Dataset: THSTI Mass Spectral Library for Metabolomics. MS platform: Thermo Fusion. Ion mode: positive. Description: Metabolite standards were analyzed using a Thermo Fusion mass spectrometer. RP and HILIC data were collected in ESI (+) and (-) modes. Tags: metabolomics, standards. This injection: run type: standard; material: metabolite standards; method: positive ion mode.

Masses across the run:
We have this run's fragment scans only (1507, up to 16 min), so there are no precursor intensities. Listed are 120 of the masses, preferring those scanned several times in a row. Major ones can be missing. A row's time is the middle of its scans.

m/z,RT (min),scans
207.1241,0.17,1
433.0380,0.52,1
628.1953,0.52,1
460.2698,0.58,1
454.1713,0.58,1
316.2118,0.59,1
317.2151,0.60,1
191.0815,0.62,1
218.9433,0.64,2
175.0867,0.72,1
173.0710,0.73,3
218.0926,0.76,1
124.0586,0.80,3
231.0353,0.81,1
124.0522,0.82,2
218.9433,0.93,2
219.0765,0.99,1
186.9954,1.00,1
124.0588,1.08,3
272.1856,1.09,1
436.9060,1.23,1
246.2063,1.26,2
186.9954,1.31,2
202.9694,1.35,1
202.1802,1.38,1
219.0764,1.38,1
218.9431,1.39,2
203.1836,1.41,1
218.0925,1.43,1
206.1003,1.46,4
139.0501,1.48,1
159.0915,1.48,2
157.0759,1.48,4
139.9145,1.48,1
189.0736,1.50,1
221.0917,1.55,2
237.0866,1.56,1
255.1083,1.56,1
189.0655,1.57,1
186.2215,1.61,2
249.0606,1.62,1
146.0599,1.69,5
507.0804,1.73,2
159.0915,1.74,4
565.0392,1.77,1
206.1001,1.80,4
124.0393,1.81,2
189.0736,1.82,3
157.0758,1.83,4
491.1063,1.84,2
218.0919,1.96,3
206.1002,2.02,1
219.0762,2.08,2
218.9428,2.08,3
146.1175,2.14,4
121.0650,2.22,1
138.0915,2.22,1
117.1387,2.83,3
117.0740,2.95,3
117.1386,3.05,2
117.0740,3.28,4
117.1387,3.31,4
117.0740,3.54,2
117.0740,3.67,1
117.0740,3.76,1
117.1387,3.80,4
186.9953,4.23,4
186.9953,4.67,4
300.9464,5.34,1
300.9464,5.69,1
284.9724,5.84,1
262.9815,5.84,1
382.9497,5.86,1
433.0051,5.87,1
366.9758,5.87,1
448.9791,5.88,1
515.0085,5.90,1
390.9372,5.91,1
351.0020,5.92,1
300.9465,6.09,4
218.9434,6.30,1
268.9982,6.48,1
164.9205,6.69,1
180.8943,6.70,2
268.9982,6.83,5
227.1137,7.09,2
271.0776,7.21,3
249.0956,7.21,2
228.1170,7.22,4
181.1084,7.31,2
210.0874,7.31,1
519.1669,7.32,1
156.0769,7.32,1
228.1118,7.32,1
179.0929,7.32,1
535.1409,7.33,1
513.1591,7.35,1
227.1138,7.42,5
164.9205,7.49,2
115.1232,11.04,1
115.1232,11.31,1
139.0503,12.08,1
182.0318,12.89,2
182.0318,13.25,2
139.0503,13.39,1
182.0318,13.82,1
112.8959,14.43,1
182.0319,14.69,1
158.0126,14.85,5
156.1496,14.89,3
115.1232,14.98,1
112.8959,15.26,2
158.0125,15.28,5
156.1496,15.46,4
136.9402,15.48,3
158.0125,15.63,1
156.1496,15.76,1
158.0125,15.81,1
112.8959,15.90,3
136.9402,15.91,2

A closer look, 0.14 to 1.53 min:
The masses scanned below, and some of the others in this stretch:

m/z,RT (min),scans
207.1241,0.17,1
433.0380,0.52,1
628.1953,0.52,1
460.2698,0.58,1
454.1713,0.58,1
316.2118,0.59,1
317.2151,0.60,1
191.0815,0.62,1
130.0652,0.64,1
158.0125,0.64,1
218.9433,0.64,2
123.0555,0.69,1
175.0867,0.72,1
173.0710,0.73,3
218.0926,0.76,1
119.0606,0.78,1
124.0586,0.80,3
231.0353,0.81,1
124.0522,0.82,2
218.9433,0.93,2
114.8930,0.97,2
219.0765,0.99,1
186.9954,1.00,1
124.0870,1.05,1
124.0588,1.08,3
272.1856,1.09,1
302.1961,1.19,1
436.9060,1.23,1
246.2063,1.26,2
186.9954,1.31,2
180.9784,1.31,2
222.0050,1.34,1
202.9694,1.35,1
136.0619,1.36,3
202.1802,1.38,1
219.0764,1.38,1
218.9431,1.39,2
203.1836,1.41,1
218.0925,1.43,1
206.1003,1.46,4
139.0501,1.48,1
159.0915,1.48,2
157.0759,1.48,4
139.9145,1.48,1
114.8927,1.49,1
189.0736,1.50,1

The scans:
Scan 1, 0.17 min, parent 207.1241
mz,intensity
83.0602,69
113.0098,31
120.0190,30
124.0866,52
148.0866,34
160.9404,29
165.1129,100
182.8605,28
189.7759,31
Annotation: The ion is C10H15N4O+.
Peak formulas, by exact mass: 83.0602 = C4H7N2+ (C6H8N2O lost); 124.0866 = C6H10N3+ (C4H5NO lost); 148.0866 = C8H10N3+ (C2H5NO lost); 165.1129 = C8H13N4+ (C2H2O lost)

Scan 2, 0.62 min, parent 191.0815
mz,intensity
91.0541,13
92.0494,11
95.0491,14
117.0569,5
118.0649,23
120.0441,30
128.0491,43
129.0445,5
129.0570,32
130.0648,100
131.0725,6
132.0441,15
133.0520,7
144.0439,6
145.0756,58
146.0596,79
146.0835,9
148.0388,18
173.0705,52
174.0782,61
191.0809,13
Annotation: Ion C10H11N2O2+, likely [M+H]+ of C10H10N2O2; structure open.
Peak formulas, by exact mass: 91.0541 = C7H7+ (C3H4N2O2 lost); 92.0494 = C6H6N+ (C4H5NO2 lost); 95.0491 = C6H7O+ (C4H4N2O lost); 118.0649 = C8H8N+ (C2H3NO2 lost); 120.0441 = C7H6NO+ (C3H5NO lost); 128.0491 = C9H6N+ (CH5NO2 lost); 129.0445 = C8H5N2+ (C2H6O2 lost); 129.0570 = C9H7N+•; 130.0648 = C9H8N+ (CH3NO2 lost); 132.0441 = C8H6NO+ (C2H5NO lost); 144.0439 = C9H6NO+ (CH5NO lost); 145.0756 = C9H9N2+ (CH2O2 lost); 146.0596 = C9H8NO+ (CH3NO lost); 148.0388 = C8H6NO2+ (C2H5N lost); 173.0705 = C10H9N2O+ (H2O lost); 174.0782 = C10H10N2O+•; 191.0809 = precursor

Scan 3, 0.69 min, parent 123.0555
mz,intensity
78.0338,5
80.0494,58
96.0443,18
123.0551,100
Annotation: The ion is C6H7N2O+.
Peak formulas, by exact mass: 78.0338 = C5H4N+ (CH3NO lost); 80.0494 = C5H6N+ (HNCO lost); 96.0443 = C5H6NO+ (HCN lost); 123.0551 = precursor

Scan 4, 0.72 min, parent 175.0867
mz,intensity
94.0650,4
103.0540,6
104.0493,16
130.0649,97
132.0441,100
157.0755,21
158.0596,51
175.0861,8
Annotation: Ion C10H11N2O+, likely [M+H]+ of C10H10N2O; structure open.
Peak formulas, by exact mass: 94.0650 = C6H8N+ (C4H3NO lost); 103.0540 = C8H7+ (C2H4N2O lost); 104.0493 = C7H6N+ (C3H5NO lost); 130.0649 = C9H8N+ (CH3NO lost); 132.0441 = C8H6NO+ (C2H5N lost); 157.0755 = C10H9N2+ (H2O lost); 158.0596 = C10H8NO+ (NH3 lost); 175.0861 = precursor

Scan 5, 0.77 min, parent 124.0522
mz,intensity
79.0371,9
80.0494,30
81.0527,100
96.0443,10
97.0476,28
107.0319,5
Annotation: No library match. Formula: undetermined. Fragments with one fitting formula: 96.0443 C5H6NO+, 80.0494 C5H6N+.

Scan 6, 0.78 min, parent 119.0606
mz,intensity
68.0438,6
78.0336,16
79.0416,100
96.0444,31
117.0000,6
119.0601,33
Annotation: Ion C7H7N2+, likely [M+H]+ of C7H6N2; structure open.
Peak formulas, by exact mass: 78.0336 = C5H4N+ (C2H3N lost); 79.0416 = C5H5N+•; 119.0601 = precursor
Candidates for C7H6N2 [M+H]+, with the chance of each: 2-(2H-azirin-3-yl)pyridine, c1ccc(C2=NC2)nc1 0.26; 3H-imidazo[1,5-a]pyridine, C1=NCN2C=CC=CC=12 0.09; 5H-Cyclopentapyrazine, C1=Cc2nccnc2C1 0.06; other 0.59

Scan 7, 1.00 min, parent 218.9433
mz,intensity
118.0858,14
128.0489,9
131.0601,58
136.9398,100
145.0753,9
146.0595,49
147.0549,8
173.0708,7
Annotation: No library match. Formula: undetermined.

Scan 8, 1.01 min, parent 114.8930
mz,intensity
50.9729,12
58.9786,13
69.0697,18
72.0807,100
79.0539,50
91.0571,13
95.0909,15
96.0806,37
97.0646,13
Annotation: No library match. Formula: undetermined.

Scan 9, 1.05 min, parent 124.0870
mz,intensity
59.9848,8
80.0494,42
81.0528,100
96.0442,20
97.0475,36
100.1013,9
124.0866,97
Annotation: Ion C6H10N3+, likely [M+H]+ of C6H9N3; structure open.

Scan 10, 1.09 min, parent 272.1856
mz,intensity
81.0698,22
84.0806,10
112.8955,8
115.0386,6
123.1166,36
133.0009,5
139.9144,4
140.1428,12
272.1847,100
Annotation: [M+H]+ of C14H25NO4; a weak lead is COC(=O)CCC(=O)OC1CC(C)(C)NC(C)(C)C1 or something close to it.
Peak formulas, by exact mass: 81.0698 = C6H9+ (C8H17NO4 lost); 84.0806 = C5H10N+ (C9H16O4 lost); 115.0386 = C5H7O3+ (C9H19NO lost); 123.1166 = C9H15+ (C5H11NO4 lost); 140.1428 = C9H18N+ (C5H8O4 lost); 272.1847 = precursor
Candidates for C14H25NO4 [M+H]+, with the chance of each: COC(=O)CCC(=O)OC1CC(C)(C)NC(C)(C)C1 0.38; CC1(C)CC(OC(=O)CCCC(=O)O)CC(C)(C)N1 0.37; other 0.25

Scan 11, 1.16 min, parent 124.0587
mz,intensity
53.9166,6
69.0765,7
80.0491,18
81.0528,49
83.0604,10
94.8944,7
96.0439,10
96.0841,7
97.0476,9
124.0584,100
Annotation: The ion is C6H7N2O+. What was isolated is the M+1 isotope of that ion.

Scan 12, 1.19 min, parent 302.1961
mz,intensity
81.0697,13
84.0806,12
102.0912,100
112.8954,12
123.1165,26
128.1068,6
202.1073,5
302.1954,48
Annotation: [M+H]+ of C15H27NO5; best candidate, uncertain: CC1(C)CC(OC(=O)CCC(=O)O)CC(C)(C)N1CCO.
Peak formulas, by exact mass: 81.0697 = C6H9+; 84.0806 = C5H10N+; 102.0912 = C5H12NO+; 123.1165 = C9H15+ (C6H13NO5 lost); 128.1068 = C7H14NO+ (C8H14O4 lost); 202.1073 = C9H16NO4+ (C6H12O lost); 302.1954 = precursor
Candidates for C15H27NO5 [M+H]+, with the chance of each: CC1(C)CC(OC(=O)CCC(=O)O)CC(C)(C)N1CCO 0.62; CC1(C)CC(O)CC(C)(C)N1CCOC(=O)CCC(=O)O 0.05; CCON1C(C)(C)CC(OC(=O)CCC(=O)O)CC1(C)C 0.04; CC(O)N1C(C)(C)CC(OC(=O)CCC(=O)O)CC1(C)C 0.03; other 0.26

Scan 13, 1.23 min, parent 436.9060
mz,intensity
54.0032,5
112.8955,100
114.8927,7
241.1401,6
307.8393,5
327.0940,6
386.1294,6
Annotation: Likely inorganic or metal-containing ion.

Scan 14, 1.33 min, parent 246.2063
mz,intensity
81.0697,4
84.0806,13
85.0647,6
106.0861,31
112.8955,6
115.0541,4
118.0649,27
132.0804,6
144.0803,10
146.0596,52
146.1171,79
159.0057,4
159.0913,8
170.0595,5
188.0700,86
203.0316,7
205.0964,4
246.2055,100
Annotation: The ion is C13H28NO3+. This scan alone may not settle the call.

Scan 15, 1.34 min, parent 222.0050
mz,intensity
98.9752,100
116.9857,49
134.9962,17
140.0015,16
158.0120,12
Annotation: Likely calcium adduct ion: CaC6H9NO4Na+.

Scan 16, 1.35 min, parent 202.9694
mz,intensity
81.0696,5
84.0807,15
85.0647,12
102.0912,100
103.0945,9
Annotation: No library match. Formula: undetermined.

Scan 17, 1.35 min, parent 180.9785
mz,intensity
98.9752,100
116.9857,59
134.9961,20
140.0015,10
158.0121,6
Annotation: Likely inorganic or metal-containing ion.

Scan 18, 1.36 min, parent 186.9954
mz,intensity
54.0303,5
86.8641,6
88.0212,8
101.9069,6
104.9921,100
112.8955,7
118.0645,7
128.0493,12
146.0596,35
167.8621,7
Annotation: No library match. Formula: undetermined.

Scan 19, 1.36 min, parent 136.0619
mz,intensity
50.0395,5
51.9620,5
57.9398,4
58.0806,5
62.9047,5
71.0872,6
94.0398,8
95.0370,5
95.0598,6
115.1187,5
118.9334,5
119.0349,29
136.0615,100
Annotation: The ion is C5H6N5+.

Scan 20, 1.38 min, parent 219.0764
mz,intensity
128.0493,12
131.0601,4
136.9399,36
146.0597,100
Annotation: Ion C11H11N2O3+, likely [M+H]+ of C11H10N2O3; structure open.
Peak formulas, by exact mass: 128.0493 = C9H6N+ (C2H5NO3 lost); 131.0601 = C8H7N2+ (C3H4O3 lost); 146.0597 = C9H8NO+ (C2H3NO2 lost)

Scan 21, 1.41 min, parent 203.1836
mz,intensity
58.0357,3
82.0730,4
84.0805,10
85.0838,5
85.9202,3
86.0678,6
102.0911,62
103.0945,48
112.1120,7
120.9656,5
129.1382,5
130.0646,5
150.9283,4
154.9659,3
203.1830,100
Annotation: Likely 4-Hydroxy-1-(2-hydroxyethyl)-2,2,6,6-tetramethylpiperidine, CC1(C)CC(O)CC(C)(C)N1CCO (C11H23NO2, [M+H]+). What was isolated is the M+1 isotope of that ion.

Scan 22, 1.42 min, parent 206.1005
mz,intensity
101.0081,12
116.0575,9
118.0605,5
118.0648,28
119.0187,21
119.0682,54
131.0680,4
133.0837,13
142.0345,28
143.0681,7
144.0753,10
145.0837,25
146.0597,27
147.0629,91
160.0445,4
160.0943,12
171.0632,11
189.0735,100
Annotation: The ion is C11H13N2O2+. What was isolated is the M+1 isotope of that ion.

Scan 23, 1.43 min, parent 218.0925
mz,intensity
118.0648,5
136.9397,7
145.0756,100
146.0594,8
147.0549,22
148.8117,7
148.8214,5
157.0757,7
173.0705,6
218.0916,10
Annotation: Ion C11H12N3O2+, likely [M+H]+ of C11H11N3O2; structure open.
Peak formulas, by exact mass: 118.0648 = C8H8N+ (C3H4N2O2 lost); 145.0756 = C9H9N2+ (C2H3NO2 lost); 146.0594 = C9H8NO+ (C2H4N2O lost); 147.0549 = C8H7N2O+ (C3H5NO lost); 157.0757 = C10H9N2+ (CH3NO2 lost); 173.0705 = C10H9N2O+ (CH3NO lost); 218.0916 = precursor

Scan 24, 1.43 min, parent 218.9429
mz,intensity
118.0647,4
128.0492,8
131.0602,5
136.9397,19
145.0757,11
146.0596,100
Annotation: Likely salt cluster ion: C4H6O4NaK2+. This scan alone may not settle the call.

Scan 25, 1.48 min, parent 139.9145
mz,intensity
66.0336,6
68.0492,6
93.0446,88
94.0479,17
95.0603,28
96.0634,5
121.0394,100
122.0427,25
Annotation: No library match. Formula: undetermined.

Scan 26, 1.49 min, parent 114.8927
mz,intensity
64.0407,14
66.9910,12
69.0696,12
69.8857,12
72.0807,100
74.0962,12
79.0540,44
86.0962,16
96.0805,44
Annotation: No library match. Formula: undetermined.

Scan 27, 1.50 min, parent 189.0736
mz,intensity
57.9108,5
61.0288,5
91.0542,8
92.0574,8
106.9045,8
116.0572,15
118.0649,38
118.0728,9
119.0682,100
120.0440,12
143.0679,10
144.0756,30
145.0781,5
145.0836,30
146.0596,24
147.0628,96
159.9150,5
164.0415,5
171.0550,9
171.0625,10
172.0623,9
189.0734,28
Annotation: Likely siloxane background ion.

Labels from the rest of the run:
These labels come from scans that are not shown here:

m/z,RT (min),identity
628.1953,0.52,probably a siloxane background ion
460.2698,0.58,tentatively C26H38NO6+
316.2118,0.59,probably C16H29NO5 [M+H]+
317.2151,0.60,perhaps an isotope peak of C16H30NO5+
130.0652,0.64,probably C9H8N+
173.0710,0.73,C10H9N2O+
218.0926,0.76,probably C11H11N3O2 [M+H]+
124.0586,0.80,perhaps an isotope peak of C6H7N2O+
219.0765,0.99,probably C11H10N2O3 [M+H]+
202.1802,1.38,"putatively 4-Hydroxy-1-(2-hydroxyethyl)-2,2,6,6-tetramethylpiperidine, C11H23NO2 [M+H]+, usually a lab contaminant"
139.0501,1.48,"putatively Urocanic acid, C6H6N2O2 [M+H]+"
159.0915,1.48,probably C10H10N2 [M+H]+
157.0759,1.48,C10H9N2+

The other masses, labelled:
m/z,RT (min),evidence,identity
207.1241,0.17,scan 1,C10H15N4O+
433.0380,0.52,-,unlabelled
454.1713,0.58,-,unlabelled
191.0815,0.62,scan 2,probably C10H10N2O2 [M+H]+
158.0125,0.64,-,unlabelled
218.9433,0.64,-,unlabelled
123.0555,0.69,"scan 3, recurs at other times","C6H7N2O+ (perhaps background, or a peak's tail)"
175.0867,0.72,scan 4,probably C10H10N2O [M+H]+
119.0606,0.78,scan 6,probably C7H6N2 [M+H]+
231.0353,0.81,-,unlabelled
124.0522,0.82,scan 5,unlabelled
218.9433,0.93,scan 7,unlabelled
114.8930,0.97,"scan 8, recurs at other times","unlabelled (perhaps background, or a peak's tail)"
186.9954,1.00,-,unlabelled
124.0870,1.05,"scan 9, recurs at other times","probably C6H9N3 [M+H]+ (perhaps background, or a peak's tail)"
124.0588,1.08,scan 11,perhaps an isotope peak of C6H7N2O+
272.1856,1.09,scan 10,"tentatively COC(=O)CCC(=O)OC1CC(C)(C)NC(C)(C)C1 or an isomer, C14H25NO4 [M+H]+, usually a lab contaminant"
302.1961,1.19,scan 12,"tentatively CC1(C)CC(OC(=O)CCC(=O)O)CC(C)(C)N1CCO, C15H27NO5 [M+H]+, usually a lab contaminant"
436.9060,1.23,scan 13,probably an inorganic or metal-containing ion
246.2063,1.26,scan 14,probably C13H28NO3+
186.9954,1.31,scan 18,unlabelled
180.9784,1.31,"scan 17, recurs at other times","probably an inorganic or metal-containing ion (perhaps background, or a peak's tail)"
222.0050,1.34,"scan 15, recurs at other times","probably a calcium adduct ion (perhaps background, or a peak's tail)"
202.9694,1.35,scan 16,unlabelled
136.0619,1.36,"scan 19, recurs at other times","probably C5H6N5+ (perhaps background, or a peak's tail)"
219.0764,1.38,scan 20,probably C11H10N2O3 [M+H]+
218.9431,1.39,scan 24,probably a salt cluster ion
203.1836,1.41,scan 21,perhaps an isotope peak of C11H24NO2+
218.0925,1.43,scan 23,probably C11H11N3O2 [M+H]+
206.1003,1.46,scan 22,perhaps an isotope peak of C11H13N2O2+
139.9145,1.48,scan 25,unlabelled
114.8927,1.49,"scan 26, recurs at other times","unlabelled (perhaps background, or a peak's tail)"
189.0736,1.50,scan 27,probably a siloxane background ion